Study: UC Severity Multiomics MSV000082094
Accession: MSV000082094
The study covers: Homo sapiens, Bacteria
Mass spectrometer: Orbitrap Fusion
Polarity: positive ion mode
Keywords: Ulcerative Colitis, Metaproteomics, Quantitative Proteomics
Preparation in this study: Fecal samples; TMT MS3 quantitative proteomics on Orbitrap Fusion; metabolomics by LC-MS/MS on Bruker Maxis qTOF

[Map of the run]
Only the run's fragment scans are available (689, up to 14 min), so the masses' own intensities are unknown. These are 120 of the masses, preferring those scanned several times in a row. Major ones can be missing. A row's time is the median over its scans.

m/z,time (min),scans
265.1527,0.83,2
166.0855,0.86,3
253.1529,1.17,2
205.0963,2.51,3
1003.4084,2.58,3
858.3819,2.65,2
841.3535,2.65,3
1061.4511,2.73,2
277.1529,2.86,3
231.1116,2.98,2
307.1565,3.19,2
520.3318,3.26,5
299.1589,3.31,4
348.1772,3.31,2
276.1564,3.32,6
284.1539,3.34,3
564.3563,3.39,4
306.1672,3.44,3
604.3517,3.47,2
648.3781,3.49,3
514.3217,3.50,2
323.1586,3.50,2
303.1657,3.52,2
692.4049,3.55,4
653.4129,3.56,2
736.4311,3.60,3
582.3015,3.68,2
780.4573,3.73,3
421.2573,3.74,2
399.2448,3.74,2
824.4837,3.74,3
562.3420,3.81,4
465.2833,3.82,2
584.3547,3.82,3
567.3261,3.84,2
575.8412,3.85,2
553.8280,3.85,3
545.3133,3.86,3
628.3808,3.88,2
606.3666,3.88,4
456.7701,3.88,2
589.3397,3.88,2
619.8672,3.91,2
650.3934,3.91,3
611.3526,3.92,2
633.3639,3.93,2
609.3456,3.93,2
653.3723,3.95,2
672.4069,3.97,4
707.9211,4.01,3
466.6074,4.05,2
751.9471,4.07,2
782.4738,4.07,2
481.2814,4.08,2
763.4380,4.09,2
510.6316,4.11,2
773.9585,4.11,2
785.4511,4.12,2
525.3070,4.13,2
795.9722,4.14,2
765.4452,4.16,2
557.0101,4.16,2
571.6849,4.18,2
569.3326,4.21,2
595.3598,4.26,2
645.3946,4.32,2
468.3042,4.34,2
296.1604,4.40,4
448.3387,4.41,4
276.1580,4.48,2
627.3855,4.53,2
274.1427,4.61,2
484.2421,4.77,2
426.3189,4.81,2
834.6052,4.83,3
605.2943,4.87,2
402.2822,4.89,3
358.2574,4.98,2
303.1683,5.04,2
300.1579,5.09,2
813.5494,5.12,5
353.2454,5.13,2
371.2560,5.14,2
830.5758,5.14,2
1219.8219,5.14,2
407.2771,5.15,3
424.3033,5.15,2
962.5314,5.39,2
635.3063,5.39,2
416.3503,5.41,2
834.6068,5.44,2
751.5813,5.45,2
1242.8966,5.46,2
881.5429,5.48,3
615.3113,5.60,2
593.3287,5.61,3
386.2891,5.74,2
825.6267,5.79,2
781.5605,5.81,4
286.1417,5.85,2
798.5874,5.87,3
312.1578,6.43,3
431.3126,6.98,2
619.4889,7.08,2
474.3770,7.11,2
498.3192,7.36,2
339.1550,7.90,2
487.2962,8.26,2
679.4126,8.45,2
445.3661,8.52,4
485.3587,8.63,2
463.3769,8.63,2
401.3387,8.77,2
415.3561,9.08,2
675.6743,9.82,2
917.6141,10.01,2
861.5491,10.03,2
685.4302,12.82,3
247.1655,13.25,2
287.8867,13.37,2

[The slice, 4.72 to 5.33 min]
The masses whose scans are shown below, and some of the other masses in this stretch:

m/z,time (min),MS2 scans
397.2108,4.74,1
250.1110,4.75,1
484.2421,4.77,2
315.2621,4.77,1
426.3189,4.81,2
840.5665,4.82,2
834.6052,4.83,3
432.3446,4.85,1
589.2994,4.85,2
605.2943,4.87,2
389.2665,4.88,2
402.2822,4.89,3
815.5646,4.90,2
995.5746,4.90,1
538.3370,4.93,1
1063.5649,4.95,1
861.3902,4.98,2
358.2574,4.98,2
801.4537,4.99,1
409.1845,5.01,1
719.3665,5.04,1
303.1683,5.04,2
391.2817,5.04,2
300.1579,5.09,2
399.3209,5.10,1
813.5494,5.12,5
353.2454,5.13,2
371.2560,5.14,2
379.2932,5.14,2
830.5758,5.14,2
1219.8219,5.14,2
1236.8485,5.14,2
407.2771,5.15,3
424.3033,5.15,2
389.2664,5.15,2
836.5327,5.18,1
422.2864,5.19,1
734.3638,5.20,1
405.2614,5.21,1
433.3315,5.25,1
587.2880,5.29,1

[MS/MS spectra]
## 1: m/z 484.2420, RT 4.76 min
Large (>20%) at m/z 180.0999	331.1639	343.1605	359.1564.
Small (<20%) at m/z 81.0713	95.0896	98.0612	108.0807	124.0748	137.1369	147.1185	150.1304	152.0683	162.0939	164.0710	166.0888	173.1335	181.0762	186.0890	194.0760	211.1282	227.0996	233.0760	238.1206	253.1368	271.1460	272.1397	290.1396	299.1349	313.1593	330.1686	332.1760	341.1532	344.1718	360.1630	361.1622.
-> Likely formula C26H33N3O6 ([M+H]+, ion C26H34N3O6+). (p = 0.87).
Peak assignments:
- 108.0807 C7H10N+
- 124.0748 C7H10NO+
- 164.0710 C9H10NO2+
- 173.1335 C13H17+
- 180.0999 C10H14NO2+
- 181.0762 C12H9N2+
- 194.0760 C5H12N3O5+
- 211.1282 C7H19N2O5+
- 233.0760 C8H13N2O6+
- 238.1206 C16H16NO+
- 253.1368 C9H21N2O6+
- 271.1460 C21H19+
- 272.1397 C15H18N3O2+
- 290.1396 C16H20NO4+
- 313.1593 C23H21O+
- 330.1686 C19H24NO4+
- 331.1639 C18H23N2O4+
- 332.1760 C21H22N3O+
- 341.1532 C24H21O2+
- 359.1564 C19H23N2O5+

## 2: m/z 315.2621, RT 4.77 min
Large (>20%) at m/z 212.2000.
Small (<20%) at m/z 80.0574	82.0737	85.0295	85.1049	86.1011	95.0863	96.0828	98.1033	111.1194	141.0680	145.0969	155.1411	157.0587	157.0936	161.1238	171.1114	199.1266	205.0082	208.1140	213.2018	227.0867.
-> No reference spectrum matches. Ranked ion formulas (unconfirmed): C17H35N2O3+ 0.35. Low-mass fragments fit 95.0863 C7H11+.

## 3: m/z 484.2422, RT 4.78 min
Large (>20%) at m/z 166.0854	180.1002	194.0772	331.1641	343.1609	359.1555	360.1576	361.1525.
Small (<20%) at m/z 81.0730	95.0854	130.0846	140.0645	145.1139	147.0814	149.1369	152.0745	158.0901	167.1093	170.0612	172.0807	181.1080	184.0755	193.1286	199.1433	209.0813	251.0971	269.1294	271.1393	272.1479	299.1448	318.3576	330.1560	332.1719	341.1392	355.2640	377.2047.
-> Likely formula C26H33N3O6 ([M+H]+, ion C26H34N3O6+). A better scan would help confirm this. (p = 0.88).
Peak assignments:
- 95.0854 C7H11+
- 130.0846 C6H12NO2+
- 147.0814 C10H11O+
- 166.0854 C9H12NO2+
- 180.1002 C10H14NO2+
- 181.1080 C7H17O5+
- 184.0755 C12H10NO+
- 194.0772 C5H12N3O5+
- 199.1433 C10H19N2O2+
- 209.0813 C11H13O4+
- 269.1294 C16H17N2O2+
- 272.1479 C13H22NO5+
- 331.1641 C18H23N2O4+
- 341.1392 C20H21O5+
- 377.2047 C20H29N2O5+

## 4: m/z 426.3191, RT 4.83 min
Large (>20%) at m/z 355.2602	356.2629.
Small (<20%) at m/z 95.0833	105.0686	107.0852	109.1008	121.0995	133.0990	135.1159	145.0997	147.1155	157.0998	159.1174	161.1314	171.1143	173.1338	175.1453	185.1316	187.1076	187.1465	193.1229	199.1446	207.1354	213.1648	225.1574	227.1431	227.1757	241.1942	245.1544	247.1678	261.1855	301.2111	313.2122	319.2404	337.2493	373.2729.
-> Formula C24H40O5, ion [M+NH4]+. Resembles cholic acid (CC(CCC(=O)O)C1CCC2C3C(O)CC4CC(O)CCC4(C)C3CC(O)C12C) but not peak for peak; possibly an isomer.
Peak assignments:
- 105.0686 C8H9+
- 107.0852 C8H11+
- 109.1008 C8H13+
- 121.0995 C9H13+
- 135.1159 C10H15+
- 145.0997 C11H13+
- 147.1155 C11H15+
- 157.0998 C12H13+
- 159.1174 C12H15+
- 161.1314 C12H17+
- 185.1316 C14H17+
- 187.1465 C14H19+
- 213.1648 C16H21+
- 227.1431 C16H19O+
- 337.2493 C24H33O+
- 355.2602 C24H35O2+

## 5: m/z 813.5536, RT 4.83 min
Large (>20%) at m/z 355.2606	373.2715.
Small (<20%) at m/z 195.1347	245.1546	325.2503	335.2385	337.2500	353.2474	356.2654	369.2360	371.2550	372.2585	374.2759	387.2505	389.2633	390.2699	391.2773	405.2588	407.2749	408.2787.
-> Tentative composition C48H77O10+. A better scan would help confirm this. (p = 0.82).
Peak assignments:
- 337.2500 C24H33O+
- 353.2474 C24H33O2+
- 355.2606 C24H35O2+
- 371.2550 C24H35O3+
- 373.2715 C24H37O3+

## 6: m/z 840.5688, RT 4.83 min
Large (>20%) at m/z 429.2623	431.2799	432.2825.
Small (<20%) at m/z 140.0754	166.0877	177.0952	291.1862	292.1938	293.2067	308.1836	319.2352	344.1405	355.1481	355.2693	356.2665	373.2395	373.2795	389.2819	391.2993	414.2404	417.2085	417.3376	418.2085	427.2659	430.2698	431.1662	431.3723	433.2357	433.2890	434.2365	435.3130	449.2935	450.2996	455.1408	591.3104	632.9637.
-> Tentative composition C48H80NaO10+. What was isolated is the M+1 isotope of that ion. (p = 0.77)

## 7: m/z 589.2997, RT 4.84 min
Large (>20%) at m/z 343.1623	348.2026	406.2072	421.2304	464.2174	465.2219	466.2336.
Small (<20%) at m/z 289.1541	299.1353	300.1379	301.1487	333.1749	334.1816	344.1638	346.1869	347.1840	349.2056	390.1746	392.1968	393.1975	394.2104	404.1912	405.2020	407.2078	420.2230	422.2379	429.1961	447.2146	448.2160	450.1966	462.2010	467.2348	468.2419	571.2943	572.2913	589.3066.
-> Likely formula C33H40N4O6 ([M+H]+, ion C33H41N4O6+). (p = 0.86).
Peak assignments:
- 299.1353 C12H19N4O5+
- 301.1487 C12H21N4O5+
- 333.1749 C13H25N4O6+
- 421.2304 C22H33N2O6+
- 447.2146 C28H31O5+
- 465.2219 C28H33O6+
- 589.3066 C33H41N4O6+ precursor
Candidates for C33H40N4O6 [M+H]+, with the chance of each:
- 0.13 CC=C1C(=CC2=NC(=Cc3[nH]c(CC4NC(=O)C(CC)=C4C)c(C)c3CCC(=O)O)C(CCC(=O)O)=C2C)NC(=O)C1C (in silico)
- 0.87 not listed

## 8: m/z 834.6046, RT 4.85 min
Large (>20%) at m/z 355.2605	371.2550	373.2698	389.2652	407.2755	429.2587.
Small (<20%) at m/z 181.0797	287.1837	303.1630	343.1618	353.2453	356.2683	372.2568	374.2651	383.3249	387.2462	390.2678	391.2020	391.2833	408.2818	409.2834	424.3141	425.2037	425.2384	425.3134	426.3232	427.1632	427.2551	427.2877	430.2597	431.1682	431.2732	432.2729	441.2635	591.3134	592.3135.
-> Elutes with scan 4, and together they fit one molecule, C24H40O5, as [M+NH4]+ there and [2M+NH4]+ here. The ion is then C48H84NO10+.
Peak assignments:
- 287.1837 C15H27O5+
- 353.2453 C24H33O2+
- 355.2605 C24H35O2+
- 371.2550 C24H35O3+
- 373.2698 C24H37O3+
- 389.2652 C24H37O4+
- 391.2020 C29H27O+
- 391.2833 C24H39O4+
- 425.2384 C19H37O10+
- 426.3232 C24H44NO5+
- 427.2877 C20H43O9+
- 431.2732 C33H35+
- 432.2729 C25H38NO5+
- 441.2635 C27H37O5+

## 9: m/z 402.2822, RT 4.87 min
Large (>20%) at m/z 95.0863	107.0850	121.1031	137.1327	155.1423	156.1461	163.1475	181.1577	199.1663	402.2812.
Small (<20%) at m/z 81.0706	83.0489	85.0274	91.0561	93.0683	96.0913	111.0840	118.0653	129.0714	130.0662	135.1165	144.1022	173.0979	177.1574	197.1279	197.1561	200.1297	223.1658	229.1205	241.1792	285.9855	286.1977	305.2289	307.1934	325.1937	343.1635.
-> Likely formula C21H39NO6 ([M+H]+, ion C21H40NO6+). (p = 0.86).
Peak assignments:
- 81.0706 C6H9+
- 83.0489 C5H7O+
- 85.0274 C4H5O2+
- 93.0683 C7H9+
- 95.0863 C7H11+
- 107.0850 C8H11+
- 118.0653 C8H8N+
- 135.1165 C10H15+
- 137.1327 C10H17+
- 144.1022 C7H14NO2+
- 155.1423 C10H19O+
- 163.1475 C12H19+
- 181.1577 C12H21O+
- 241.1792 C14H25O3+
- 305.2289 C16H33O5+
- 402.2812 C21H40NO6+ precursor

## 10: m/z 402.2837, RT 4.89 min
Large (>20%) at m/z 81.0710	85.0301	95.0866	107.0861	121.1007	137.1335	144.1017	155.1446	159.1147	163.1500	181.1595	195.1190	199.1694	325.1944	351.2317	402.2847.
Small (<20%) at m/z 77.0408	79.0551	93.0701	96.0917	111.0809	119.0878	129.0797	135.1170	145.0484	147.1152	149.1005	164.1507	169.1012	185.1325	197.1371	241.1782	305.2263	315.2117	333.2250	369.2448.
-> Likely formula C21H39NO6 ([M+H]+, ion C21H40NO6+). (p = 0.85).
Peak assignments:
- 79.0551 C6H7+
- 81.0710 C6H9+
- 93.0701 C7H9+
- 95.0866 C7H11+
- 107.0861 C8H11+
- 111.0809 C7H11O+
- 121.1007 C9H13+
- 135.1170 C10H15+
- 137.1335 C10H17+
- 144.1017 C7H14NO2+
- 145.0484 C6H9O4+
- 147.1152 C11H15+
- 169.1012 C13H13+
- 181.1595 C12H21O+
- 185.1325 C14H17+
- 199.1694 C12H23O2+
- 241.1782 C14H25O3+
- 333.2250 C17H33O6+
- 402.2847 C21H40NO6+ precursor

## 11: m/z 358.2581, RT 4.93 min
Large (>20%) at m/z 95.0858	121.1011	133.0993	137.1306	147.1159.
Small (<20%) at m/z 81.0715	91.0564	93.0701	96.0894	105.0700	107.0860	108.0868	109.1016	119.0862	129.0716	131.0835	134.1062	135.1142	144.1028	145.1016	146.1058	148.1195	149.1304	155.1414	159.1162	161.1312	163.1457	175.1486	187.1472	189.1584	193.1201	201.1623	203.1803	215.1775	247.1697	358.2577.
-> Tentative composition C19H36NO5+. (p = 0.52).
Peak assignments:
- 93.0701 C7H9+
- 95.0858 C7H11+
- 105.0700 C8H9+
- 107.0860 C8H11+
- 109.1016 C8H13+
- 119.0862 C9H11+
- 121.1011 C9H13+
- 144.1028 C7H14NO2+
- 145.1016 C11H13+
- 147.1159 C11H15+
- 155.1414 C10H19O+
- 159.1162 C12H15+
- 161.1312 C12H17+
- 175.1486 C13H19+
- 187.1472 C14H19+
- 193.1201 C12H17O2+
- 215.1775 C16H23+
- 247.1697 C16H23O2+
- 358.2577 C19H36NO5+ precursor

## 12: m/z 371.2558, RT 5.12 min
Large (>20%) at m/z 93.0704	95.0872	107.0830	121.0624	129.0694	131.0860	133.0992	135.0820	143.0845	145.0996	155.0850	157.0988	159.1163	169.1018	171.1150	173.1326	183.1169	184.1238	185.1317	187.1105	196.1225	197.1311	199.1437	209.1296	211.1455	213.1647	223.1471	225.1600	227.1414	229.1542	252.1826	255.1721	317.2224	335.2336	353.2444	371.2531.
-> Tentative composition C24H35O3+. May be an in-source fragment. (p = 0.71).
Peak assignments:
- 93.0704 C7H9+
- 129.0694 C10H9+
- 131.0860 C10H11+
- 143.0845 C11H11+
- 145.0996 C11H13+
- 155.0850 C12H11+
- 159.1163 C12H15+
- 169.1018 C13H13+
- 171.1150 C13H15+
- 173.1326 C13H17+
- 183.1169 C14H15+
- 185.1317 C14H17+
- 187.1105 C13H15O+
- 197.1311 C15H17+
- 213.1647 C16H21+
- 223.1471 C17H19+
- 227.1414 C16H19O+
- 255.1721 C18H23O+
- 335.2336 C24H31O+
- 353.2444 C24H33O2+
- 371.2531 C24H35O3+ precursor

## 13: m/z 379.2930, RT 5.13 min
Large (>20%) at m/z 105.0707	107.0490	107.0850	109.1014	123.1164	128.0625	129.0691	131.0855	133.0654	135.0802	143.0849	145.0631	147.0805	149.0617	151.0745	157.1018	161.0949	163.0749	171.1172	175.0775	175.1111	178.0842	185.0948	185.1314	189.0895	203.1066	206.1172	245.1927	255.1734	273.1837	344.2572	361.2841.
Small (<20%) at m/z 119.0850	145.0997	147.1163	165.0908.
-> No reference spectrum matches. No formula scored well. Precursor loses H2O to 361.2841, H2O + NH3 to 344.2572. Low-mass fragments fit 171.1172 C13H15+, 157.1018 C12H13+, 147.1163 C11H15+, 143.0849 C11H11+, 131.0855 C10H11+, 123.1164 C9H15+, 119.0850 C9H11+, 109.1014 C8H13+, 107.0850 C8H11+, 105.0707 C8H9+.

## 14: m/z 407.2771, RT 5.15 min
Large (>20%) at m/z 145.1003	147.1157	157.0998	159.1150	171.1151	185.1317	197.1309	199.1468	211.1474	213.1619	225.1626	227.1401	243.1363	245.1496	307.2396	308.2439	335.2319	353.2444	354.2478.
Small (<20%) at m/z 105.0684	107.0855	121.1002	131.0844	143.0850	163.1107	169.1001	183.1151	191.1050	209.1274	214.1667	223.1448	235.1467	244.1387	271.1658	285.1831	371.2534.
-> Neutral formula C24H38O5 ([M+H]+); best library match 3-alpha-7-beta-12-keto, SMILES CC(CCC(=O)O)C1CCC2C3C(O)CC4CC(O)CCC4(C)C3CC(=O)C12C. Isomers are not excluded.
Peak assignments:
- 105.0684 C8H9+
- 107.0855 C8H11+
- 121.1002 C9H13+
- 131.0844 C10H11+
- 143.0850 C11H11+
- 145.1003 C11H13+
- 147.1157 C11H15+
- 157.0998 C12H13+
- 159.1150 C12H15+
- 163.1107 C11H15O+
- 169.1001 C13H13+
- 171.1151 C13H15+
- 183.1151 C14H15+
- 185.1317 C14H17+
- 191.1050 C12H15O2+
- 197.1309 C15H17+
- 199.1468 C15H19+
- 211.1474 C16H19+
- 213.1619 C16H21+
- 307.2396 C23H31+
- 353.2444 C24H33O2+

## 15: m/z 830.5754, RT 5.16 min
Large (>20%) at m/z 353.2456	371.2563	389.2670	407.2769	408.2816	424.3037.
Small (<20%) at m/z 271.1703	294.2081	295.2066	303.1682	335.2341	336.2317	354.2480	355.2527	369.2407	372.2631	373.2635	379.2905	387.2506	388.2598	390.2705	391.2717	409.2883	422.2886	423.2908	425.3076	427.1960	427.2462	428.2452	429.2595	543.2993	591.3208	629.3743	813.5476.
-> Comes out with scan 14, and the two masses fit one molecule, C24H38O5, as [M+H]+ there and [2M+NH4]+ here. The ion is then C48H80NO10+.
Peak assignments:
- 335.2341 C24H31O+
- 353.2456 C24H33O2+
- 369.2407 C24H33O3+
- 371.2563 C24H35O3+
- 389.2670 C24H37O4+
- 407.2769 C24H39O5+
- 409.2883 C31H37+
- 422.2886 C24H40NO5+
- 424.3037 C24H42NO5+
- 427.2462 C26H35O5+

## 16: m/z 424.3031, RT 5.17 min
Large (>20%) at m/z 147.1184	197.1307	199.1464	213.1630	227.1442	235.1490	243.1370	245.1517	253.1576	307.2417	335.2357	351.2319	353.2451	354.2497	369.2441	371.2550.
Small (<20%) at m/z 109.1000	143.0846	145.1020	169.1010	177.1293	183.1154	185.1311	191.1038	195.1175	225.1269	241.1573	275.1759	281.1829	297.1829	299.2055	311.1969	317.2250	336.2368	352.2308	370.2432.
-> Elutes with scan 14, and the two masses fit one molecule, C24H38O5, as [M+H]+ there and [M+NH4]+ here. [M+NH4]+ of C24H38O5; a weak lead is 3-alpha-7-beta-12-keto, CC(CCC(=O)O)C1CCC2C3C(O)CC4CC(O)CCC4(C)C3CC(=O)C12C or something close to it.

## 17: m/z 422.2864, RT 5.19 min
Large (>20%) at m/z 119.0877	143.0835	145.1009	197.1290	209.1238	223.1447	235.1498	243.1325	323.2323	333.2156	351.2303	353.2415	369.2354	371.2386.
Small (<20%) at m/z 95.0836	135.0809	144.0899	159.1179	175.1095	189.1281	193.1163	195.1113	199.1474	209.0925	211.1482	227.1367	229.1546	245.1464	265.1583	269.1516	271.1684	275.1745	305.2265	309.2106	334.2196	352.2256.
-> Tentative composition C24H40NO5+. Another ion of the same compound would help confirm this. Much of the strong signal is not assigned to this ion.

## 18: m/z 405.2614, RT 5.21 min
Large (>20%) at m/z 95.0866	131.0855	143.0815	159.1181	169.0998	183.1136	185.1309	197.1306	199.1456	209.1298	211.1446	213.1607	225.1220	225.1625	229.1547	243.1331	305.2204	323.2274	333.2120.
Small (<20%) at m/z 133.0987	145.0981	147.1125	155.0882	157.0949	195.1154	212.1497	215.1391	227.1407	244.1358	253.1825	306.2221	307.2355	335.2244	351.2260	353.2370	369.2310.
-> Likely formula C24H36O5 ([M+H]+, ion C24H37O5+). Much of the strong signal is not assigned to this ion.

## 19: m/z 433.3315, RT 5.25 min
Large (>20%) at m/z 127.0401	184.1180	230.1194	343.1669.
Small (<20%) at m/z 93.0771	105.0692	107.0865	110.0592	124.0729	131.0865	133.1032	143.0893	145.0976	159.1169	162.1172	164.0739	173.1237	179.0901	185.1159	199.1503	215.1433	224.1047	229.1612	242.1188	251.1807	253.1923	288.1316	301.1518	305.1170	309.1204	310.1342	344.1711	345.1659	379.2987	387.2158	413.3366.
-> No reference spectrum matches. No formula scored well. Low-mass fragments fit 159.1169 C12H15+, 107.0865 C8H11+.

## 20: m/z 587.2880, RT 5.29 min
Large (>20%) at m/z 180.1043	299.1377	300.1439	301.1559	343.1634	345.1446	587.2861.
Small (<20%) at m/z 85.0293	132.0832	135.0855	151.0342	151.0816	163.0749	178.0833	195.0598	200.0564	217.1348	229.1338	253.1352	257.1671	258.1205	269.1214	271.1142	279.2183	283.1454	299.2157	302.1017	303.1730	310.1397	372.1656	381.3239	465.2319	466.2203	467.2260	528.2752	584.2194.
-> Tentative composition C33H39N4O6+. A better scan would help confirm this. (p = 0.74).
Peak assignments:
- 85.0293 C4H5O2+
- 151.0342 C3H7N2O5+
- 163.0749 C10H11O2+
- 195.0598 C5H11N2O6+
- 200.0564 C8H10NO5+
- 217.1348 C13H17N2O+
- 229.1338 C14H17N2O+
- 269.1214 C11H17N4O4+
- 279.2183 C15H27N4O+
- 299.1377 C17H19N2O3+
- 302.1017 C16H16NO5+
- 303.1730 C22H23O+
- 310.1397 C14H20N3O5+
- 343.1634 C19H23N2O4+
- 466.2203 C27H32NO6+
- 467.2260 C25H31N4O5+
- 587.2861 C33H39N4O6+ precursor

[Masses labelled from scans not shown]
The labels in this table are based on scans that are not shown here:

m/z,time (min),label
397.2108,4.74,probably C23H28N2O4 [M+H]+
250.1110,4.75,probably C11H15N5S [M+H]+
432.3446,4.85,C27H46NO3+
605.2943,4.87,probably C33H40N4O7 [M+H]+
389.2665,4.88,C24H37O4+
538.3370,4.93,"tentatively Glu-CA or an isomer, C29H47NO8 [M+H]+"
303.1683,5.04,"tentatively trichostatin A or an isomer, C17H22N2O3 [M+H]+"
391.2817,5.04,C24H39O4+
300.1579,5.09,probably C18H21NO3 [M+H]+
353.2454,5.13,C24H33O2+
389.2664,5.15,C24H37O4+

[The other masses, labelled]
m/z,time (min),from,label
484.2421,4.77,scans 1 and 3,probably C26H33N3O6 [M+H]+
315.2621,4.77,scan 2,not assigned
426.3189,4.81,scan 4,"tentatively cholic acid or an isomer, C24H40O5 [M+NH4]+"
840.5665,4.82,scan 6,perhaps an isotope peak of C48H80NaO10+
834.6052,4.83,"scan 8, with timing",probably [2M+NH4]+ of the molecule that gives 426.3189 (tentatively cholic acid or an isomer)
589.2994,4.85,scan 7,probably C33H40N4O6 [M+H]+
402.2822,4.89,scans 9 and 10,probably C21H39NO6 [M+H]+
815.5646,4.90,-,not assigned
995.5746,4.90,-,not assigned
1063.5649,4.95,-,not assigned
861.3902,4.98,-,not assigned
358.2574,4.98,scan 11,tentatively C19H36NO5+
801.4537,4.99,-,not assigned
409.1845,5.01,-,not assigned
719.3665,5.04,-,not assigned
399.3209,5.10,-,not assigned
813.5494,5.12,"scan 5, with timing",probably [2M+H]+ of the molecule that gives 407.2771 (putatively 3-alpha-7-beta-12-keto)
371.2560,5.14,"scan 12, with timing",probably [M+H-2H2O]+ of the molecule that gives 407.2771 (putatively 3-alpha-7-beta-12-keto)
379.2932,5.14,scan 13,not assigned
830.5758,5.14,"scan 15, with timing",probably [2M+NH4]+ of the molecule that gives 407.2771 (putatively 3-alpha-7-beta-12-keto)
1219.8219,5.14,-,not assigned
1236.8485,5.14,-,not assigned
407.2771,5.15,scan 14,"putatively 3-alpha-7-beta-12-keto, C24H38O5 [M+H]+"
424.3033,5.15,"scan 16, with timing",probably [M+NH4]+ of the molecule that gives 407.2771 (putatively 3-alpha-7-beta-12-keto)
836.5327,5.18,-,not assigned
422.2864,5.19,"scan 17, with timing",probably [M+NH4]+ of the molecule that gives 405.2614 (C24H36O5)
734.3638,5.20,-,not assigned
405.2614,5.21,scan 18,probably C24H36O5 [M+H]+ (the spectrum may be mixed)
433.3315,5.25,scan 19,not assigned
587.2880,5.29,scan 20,tentatively C33H39N4O6+

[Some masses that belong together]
- At 4.81 min, 2 masses probably come from one molecule, tentatively cholic acid or an isomer (C24H40O5): 426.3189 [M+NH4]+ and 834.6052 [2M+NH4]+.
- At 5.15 min, 5 masses probably come from one molecule, putatively 3-alpha-7-beta-12-keto (C24H38O5): 407.2771 [M+H]+, 424.3033 [M+NH4]+, 371.2560 [M+H-2H2O]+, 813.5494 [2M+H]+ and 830.5758 [2M+NH4]+.
- At 5.21 min, 2 masses probably come from one molecule, C24H36O5: 405.2614 [M+H]+ and 422.2864 [M+NH4]+.